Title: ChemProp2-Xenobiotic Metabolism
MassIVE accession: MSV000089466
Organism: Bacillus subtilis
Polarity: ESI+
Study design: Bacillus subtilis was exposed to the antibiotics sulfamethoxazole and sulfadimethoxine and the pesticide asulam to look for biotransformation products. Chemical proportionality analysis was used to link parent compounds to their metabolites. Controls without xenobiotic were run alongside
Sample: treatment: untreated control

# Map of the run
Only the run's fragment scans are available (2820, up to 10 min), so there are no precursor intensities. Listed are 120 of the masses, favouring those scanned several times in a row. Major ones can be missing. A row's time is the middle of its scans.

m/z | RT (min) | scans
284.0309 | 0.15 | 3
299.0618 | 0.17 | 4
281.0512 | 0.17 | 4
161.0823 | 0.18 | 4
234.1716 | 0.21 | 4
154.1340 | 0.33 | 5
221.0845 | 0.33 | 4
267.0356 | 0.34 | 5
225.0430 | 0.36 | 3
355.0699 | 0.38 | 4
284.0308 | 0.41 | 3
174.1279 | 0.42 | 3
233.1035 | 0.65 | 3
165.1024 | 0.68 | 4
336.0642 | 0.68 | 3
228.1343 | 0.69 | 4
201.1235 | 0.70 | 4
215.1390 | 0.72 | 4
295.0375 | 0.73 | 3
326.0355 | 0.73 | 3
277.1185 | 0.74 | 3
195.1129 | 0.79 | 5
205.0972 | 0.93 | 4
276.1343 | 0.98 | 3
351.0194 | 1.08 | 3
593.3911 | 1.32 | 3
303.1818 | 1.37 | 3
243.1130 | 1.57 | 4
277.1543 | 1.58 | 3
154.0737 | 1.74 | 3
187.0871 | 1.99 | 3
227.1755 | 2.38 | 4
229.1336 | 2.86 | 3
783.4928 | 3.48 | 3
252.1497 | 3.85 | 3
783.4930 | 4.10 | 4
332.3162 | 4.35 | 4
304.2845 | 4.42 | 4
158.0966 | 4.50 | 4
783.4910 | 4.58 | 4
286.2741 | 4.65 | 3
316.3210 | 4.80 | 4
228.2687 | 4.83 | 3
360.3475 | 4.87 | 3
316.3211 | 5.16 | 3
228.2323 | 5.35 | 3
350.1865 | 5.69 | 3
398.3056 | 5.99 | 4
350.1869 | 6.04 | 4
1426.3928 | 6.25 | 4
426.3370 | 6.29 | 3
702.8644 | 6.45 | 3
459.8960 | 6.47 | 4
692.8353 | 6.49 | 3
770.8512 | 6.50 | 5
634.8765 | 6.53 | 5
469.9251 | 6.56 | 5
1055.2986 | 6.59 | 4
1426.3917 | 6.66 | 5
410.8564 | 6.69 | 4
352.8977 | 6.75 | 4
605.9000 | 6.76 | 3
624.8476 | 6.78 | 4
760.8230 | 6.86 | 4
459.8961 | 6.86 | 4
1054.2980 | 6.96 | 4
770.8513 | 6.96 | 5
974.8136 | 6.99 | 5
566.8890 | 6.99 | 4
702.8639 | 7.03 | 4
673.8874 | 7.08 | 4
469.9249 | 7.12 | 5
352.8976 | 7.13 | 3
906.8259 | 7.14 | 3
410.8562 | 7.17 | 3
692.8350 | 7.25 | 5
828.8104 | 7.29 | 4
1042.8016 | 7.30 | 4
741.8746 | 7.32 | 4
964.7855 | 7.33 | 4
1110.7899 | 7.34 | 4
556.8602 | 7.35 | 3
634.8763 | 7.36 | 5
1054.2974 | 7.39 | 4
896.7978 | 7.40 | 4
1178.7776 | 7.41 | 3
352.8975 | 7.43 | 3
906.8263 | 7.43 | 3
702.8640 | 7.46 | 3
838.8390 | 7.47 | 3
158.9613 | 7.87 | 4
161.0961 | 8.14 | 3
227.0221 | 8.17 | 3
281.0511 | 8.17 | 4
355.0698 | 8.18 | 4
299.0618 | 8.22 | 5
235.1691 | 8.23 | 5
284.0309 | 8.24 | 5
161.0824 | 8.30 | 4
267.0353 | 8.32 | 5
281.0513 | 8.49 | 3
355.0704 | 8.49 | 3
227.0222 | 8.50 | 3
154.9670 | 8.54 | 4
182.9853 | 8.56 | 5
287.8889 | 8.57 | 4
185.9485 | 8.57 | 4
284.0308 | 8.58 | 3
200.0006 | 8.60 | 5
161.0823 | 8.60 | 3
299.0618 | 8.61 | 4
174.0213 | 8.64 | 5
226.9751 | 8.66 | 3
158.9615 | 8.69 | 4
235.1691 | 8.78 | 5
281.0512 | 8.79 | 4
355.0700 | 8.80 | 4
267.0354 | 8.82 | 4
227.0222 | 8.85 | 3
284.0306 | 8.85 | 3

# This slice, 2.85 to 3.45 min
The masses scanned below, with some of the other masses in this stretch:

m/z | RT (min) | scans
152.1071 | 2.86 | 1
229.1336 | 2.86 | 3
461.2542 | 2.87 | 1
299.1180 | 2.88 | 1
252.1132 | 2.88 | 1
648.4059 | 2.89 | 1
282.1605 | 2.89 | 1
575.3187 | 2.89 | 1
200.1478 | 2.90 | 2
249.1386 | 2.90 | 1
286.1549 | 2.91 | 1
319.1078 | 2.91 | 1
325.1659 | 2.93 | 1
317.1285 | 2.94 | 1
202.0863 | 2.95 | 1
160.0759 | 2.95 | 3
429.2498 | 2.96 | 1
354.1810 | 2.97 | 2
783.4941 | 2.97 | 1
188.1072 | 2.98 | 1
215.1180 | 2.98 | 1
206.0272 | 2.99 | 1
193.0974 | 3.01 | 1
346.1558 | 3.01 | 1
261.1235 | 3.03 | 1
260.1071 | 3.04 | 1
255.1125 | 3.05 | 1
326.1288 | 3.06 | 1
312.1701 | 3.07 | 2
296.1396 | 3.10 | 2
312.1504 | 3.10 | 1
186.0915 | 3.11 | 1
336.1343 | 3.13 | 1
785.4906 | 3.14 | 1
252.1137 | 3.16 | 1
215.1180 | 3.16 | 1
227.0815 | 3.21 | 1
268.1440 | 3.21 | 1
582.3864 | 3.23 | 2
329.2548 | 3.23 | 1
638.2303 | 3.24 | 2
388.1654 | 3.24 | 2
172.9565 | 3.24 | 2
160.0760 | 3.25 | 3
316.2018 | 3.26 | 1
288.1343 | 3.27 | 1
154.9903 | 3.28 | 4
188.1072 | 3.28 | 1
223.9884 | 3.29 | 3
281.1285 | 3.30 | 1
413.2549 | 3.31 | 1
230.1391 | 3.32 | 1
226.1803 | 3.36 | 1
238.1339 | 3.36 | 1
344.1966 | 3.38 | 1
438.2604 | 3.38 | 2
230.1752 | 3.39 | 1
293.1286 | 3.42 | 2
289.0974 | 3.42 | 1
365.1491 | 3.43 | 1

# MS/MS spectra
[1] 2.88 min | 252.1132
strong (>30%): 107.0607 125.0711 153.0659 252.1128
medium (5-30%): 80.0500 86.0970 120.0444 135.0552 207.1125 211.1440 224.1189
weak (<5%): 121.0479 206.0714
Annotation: C15H14N3O+; most likely C15H13N3O as [M+H]+. No structure assigned. Confidence 0.81.
Fragment ions:
  80.0500 = C5H6N+
  107.0607 = C6H7N2+
  120.0444 = C7H6NO+
  125.0711 = C6H9N2O+
  135.0552 = C7H7N2O+
  224.1189 = C14H14N3+ (loss of CO)
  252.1128 = C15H14N3O+ (precursor)

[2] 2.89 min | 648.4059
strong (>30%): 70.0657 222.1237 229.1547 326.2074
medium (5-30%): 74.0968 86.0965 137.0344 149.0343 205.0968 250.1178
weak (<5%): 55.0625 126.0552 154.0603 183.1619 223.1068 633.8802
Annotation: By mass alone: 137.0344 C6H5N2O2+, 86.0965 C5H12N+, 74.0968 C4H12N+, 70.0657 C4H8N+. Possible markers: 70.0657 (proline immonium).

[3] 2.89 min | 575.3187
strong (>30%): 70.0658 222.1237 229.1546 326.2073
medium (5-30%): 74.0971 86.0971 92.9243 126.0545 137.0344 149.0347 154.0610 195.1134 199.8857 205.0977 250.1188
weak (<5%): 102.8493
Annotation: Best ion formula, uncertain: C28H43N6O7+. Confidence 0.68.
Fragment ions:
  70.0658 = C4H8N+
  74.0971 = C4H12N+
  86.0971 = C5H12N+
  126.0545 = C6H8NO2+
  137.0344 = C6H5N2O2+
  149.0347 = C7H5N2O2+
  154.0610 = C6H8N3O2+
  195.1134 = C10H15N2O2+
  205.0977 = C11H13N2O2+
  222.1237 = C11H16N3O2+
  229.1546 = C11H21N2O3+
  250.1188 = C12H16N3O3+
  326.2073 = C16H28N3O4+

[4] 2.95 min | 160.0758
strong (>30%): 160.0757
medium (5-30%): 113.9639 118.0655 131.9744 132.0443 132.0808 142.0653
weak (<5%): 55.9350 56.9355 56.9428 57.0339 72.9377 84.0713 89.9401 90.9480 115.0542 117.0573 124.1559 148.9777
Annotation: C10H10NO+; most likely C10H9NO as [M+H]+. No structure assigned. Confidence 0.93.
Fragment ions:
  115.0542 = C9H7+ (loss of CH3NO)
  118.0655 = C8H8N+ (loss of C2H2O)
  132.0443 = C8H6NO+ (loss of C2H4)
  132.0808 = C9H10N+ (loss of CO)
  142.0653 = C10H8N+ (loss of H2O)
  160.0757 = C10H10NO+ (precursor)
Chance of each structure for C10H9NO [M+H]+:
  3-Acetylindole, CC(=O)c1c[nH]c2ccccc12, p=0.15
  Indole-3-acetaldehyde, O=CCc1c[nH]c2ccccc12, p=0.07
  not listed, p=0.78

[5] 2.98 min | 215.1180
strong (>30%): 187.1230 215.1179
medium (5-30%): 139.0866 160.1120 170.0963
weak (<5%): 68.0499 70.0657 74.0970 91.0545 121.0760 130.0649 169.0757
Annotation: Ion formula C13H15N2O+; adduct and structure open. Confidence 0.99.
Fragment ions:
  121.0760 = C7H9N2+ (loss of C6H6O)
  139.0866 = C7H11N2O+ (loss of C6H4)
  160.1120 = C11H14N+ (loss of C2HNO)
  170.0963 = C12H12N+ (loss of CH3NO)
  187.1230 = C12H15N2+ (loss of CO)
  215.1179 = C13H15N2O+ (precursor)

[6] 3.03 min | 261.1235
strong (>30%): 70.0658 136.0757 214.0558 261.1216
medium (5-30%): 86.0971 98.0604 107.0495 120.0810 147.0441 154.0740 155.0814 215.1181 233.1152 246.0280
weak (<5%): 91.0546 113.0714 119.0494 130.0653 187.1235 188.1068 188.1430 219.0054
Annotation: [M+H]+ of C14H16N2O3: cyclo(tyrosyl-prolyl), O=C1NC(Cc2ccc(O)cc2)C(=O)N2CCCC12, or an isomer much like it. Confidence 0.99.
Fragment ions:
  70.0658 = C4H8N+
  86.0971 = C5H12N+
  98.0604 = C5H8NO+
  107.0495 = C7H7O+
  113.0714 = C5H9N2O+
  120.0810 = C8H10N+
  136.0757 = C8H10NO+
  147.0441 = C9H7O2+
  155.0814 = C7H11N2O2+
  215.1181 = C13H15N2O+ (loss of CH2O2)
  261.1216 = C14H17N2O3+ (precursor)

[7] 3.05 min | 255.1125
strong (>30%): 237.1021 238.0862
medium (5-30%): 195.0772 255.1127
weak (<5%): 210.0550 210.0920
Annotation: Ion formula C15H15N2O2+; adduct and structure open. Confidence 1.00.
Fragment ions:
  237.1021 = C15H13N2O+ (loss of H2O)
  238.0862 = C15H12NO2+ (loss of NH3)
  255.1127 = C15H15N2O2+ (precursor)
Chance of each structure for C15H14N2O2 [M+H]+:
  2-(3-aminopropyl)benzo[de]isoquinoline-1,3-dione, NCCCN1C(=O)c2cccc3cccc(c23)C1=O, p=0.07
  3-[2-(1H-indol-3-yl)-2-oxoethylidene]piperidin-2-one, O=C1NCCCC1=CC(=O)c1c[nH]c2ccccc12, p=0.06
  not listed, p=0.87

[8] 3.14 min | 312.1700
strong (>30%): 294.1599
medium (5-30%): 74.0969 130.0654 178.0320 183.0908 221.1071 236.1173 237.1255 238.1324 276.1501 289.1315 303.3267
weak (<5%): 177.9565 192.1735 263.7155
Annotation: Neutral losses: H2O to 294.1599, 2 H2O to 276.1501, C3H9NO2 to 221.1071. By mass alone: 130.0654 C9H8N+, 74.0969 C4H12N+. Possible markers: 130.0654 (indole methylene). Tentative formulas, best first: C18H22N3O2+ 0.36.

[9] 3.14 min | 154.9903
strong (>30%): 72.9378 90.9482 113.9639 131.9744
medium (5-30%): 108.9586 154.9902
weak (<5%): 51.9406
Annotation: Reads as inorganic or metal-containing ion. Confidence 0.80.

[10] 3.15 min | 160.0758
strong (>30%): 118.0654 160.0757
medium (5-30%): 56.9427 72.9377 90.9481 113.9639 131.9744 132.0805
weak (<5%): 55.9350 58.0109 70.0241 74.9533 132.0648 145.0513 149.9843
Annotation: C10H10NO+; most likely C10H9NO as [M+H]+. No structure assigned.

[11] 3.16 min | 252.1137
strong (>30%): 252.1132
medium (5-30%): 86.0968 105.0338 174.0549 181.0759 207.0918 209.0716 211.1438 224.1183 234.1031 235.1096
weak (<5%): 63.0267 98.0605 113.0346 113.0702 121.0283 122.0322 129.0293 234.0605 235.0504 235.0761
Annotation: Neutral losses: H2O to 234.1031, CO to 224.1183, CH3NO to 207.0918. By mass alone: 98.0605 C5H8NO+, 86.0968 C5H12N+. Possible markers: 86.0968 (leucine or isoleucine immonium).

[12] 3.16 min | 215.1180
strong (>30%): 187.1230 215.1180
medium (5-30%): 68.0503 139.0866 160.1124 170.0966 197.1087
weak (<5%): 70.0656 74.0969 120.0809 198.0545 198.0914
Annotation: Ion formula C13H15N2O+; adduct and structure open. Confidence 0.99.
Fragment ions:
  68.0503 = C4H6N+
  139.0866 = C7H11N2O+ (loss of C6H4)
  160.1124 = C11H14N+ (loss of C2HNO)
  170.0966 = C12H12N+ (loss of CH3NO)
  187.1230 = C12H15N2+ (loss of CO)
  215.1180 = C13H15N2O+ (precursor)

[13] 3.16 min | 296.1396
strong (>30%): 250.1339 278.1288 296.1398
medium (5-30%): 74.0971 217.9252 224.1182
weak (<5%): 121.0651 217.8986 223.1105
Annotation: C17H18N3O2+; most likely C17H17N3O2 as [M+H]+. No structure assigned. Confidence 0.74.
Fragment ions:
  224.1182 = C14H14N3+ (loss of C3H4O2)
  250.1339 = C16H16N3+ (loss of CH2O2)
  278.1288 = C17H16N3O+ (loss of H2O)
  296.1398 = C17H18N3O2+ (precursor)

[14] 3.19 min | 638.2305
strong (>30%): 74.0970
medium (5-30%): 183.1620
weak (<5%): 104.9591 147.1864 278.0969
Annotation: By mass alone: 74.0970 C4H12N+. Tentative formulas, best first: C26H40NO17+ 0.27.

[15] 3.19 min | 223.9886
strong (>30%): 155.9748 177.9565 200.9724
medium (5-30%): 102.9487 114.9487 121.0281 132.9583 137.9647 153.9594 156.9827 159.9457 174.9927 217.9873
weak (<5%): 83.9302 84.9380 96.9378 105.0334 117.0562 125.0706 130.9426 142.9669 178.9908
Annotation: Reads as inorganic or metal-containing ion. Confidence 0.80.

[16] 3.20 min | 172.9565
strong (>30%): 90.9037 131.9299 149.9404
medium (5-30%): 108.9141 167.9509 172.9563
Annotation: Reads as inorganic or metal-containing ion. Confidence 0.80.

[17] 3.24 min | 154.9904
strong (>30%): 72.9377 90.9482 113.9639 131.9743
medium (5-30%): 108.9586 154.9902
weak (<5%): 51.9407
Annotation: Reads as inorganic or metal-containing ion. Confidence 0.80.

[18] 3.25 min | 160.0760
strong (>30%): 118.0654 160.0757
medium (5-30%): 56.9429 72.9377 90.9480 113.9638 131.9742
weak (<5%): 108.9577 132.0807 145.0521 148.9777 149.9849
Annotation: C10H10NO+; most likely C10H9NO as [M+H]+. No structure assigned.

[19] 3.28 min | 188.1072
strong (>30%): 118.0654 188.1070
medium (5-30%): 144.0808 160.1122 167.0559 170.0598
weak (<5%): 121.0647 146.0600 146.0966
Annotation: Ion formula C12H14NO+; adduct and structure open. Confidence 1.00.
Fragment ions:
  118.0654 = C8H8N+ (loss of C4H6O)
  144.0808 = C10H10N+ (loss of C2H4O)
  160.1122 = C11H14N+ (loss of CO)
  188.1070 = C12H14NO+ (precursor)

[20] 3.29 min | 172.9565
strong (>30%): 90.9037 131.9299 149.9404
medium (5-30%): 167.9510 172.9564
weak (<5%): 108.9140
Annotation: Reads as inorganic or metal-containing ion. Confidence 0.80.

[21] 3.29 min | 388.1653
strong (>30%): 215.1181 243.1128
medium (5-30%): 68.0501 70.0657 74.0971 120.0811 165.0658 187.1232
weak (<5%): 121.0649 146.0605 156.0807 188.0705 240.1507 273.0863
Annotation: C23H22N3O3+; most likely C23H21N3O3 as [M+H]+. No structure assigned. Confidence 0.81.
Fragment ions:
  68.0501 = C4H6N+
  70.0657 = C4H8N+
  74.0971 = C4H12N+
  120.0811 = C8H10N+
  165.0658 = C8H9N2O2+
  187.1232 = C12H15N2+
  215.1181 = C13H15N2O+
  243.1128 = C14H15N2O2+

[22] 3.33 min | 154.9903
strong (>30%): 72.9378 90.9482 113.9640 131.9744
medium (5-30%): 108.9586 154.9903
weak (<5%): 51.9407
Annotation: Reads as inorganic or metal-containing ion. Confidence 0.80.

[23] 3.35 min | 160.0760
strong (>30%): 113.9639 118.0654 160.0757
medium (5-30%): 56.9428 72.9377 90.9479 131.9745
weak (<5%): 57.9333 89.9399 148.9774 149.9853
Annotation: C10H10NO+; most likely C10H9NO as [M+H]+. No structure assigned.

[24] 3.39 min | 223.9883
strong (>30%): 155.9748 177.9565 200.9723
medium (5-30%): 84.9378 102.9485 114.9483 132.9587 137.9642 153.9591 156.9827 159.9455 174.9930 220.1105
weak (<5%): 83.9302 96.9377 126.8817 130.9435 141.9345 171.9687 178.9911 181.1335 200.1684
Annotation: Reads as inorganic or metal-containing ion. Confidence 0.80.

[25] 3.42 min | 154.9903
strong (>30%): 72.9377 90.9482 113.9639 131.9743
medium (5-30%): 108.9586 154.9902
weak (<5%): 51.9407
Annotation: Reads as inorganic or metal-containing ion. Confidence 0.80.

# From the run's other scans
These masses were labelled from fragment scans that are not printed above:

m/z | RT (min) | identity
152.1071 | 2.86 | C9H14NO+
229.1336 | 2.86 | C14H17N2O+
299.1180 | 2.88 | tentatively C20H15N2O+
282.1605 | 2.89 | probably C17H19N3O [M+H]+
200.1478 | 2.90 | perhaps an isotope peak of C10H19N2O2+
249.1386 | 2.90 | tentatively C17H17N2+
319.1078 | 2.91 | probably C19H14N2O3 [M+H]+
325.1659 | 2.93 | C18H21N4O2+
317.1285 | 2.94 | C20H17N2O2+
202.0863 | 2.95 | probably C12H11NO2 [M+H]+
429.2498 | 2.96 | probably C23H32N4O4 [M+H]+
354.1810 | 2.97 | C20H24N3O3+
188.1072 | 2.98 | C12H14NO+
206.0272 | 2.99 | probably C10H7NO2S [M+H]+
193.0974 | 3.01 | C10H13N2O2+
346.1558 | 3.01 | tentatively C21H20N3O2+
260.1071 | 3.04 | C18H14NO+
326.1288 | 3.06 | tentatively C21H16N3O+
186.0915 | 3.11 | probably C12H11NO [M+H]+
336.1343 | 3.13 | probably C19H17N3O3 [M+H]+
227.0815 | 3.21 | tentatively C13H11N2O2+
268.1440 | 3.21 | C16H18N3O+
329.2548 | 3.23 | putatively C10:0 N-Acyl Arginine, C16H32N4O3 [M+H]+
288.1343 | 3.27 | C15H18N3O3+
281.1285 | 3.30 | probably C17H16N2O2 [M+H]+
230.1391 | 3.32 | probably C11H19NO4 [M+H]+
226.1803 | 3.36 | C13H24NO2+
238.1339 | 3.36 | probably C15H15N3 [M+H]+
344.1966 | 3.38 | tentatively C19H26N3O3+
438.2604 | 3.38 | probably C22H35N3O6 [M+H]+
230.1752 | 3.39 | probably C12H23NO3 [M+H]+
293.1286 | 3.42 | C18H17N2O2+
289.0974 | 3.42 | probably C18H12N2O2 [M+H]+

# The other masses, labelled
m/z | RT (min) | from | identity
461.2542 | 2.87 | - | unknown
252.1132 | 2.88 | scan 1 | probably C15H13N3O [M+H]+
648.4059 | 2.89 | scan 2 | unknown
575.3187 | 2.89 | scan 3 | tentatively C28H43N6O7+
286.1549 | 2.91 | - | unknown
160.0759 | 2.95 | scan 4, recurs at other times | probably C10H9NO [M+H]+ (perhaps background, or a peak's tail)
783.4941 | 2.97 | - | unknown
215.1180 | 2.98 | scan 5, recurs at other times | C13H15N2O+ (perhaps background, or a peak's tail)
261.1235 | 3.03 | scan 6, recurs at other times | cyclo(tyrosyl-prolyl) or an isomer, C14H16N2O3 [M+H]+ (perhaps background, or a peak's tail)
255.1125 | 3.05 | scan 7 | C15H15N2O2+
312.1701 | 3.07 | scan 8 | unknown
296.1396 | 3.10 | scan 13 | probably C17H17N3O2 [M+H]+
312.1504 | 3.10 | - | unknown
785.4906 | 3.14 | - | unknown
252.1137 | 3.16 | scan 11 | unknown
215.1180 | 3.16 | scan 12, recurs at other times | C13H15N2O+ (perhaps background, or a peak's tail)
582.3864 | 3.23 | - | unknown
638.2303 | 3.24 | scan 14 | unknown
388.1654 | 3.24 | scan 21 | probably C23H21N3O3 [M+H]+
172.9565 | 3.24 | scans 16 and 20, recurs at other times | probably an inorganic or metal-containing ion (perhaps background, or a peak's tail)
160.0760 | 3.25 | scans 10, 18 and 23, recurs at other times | probably C10H9NO [M+H]+ (perhaps background, or a peak's tail)
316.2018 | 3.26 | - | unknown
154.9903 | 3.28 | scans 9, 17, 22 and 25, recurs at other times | probably an inorganic or metal-containing ion (perhaps background, or a peak's tail)
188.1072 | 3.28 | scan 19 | C12H14NO+
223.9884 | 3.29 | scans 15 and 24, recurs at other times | probably an inorganic or metal-containing ion (perhaps background, or a peak's tail)
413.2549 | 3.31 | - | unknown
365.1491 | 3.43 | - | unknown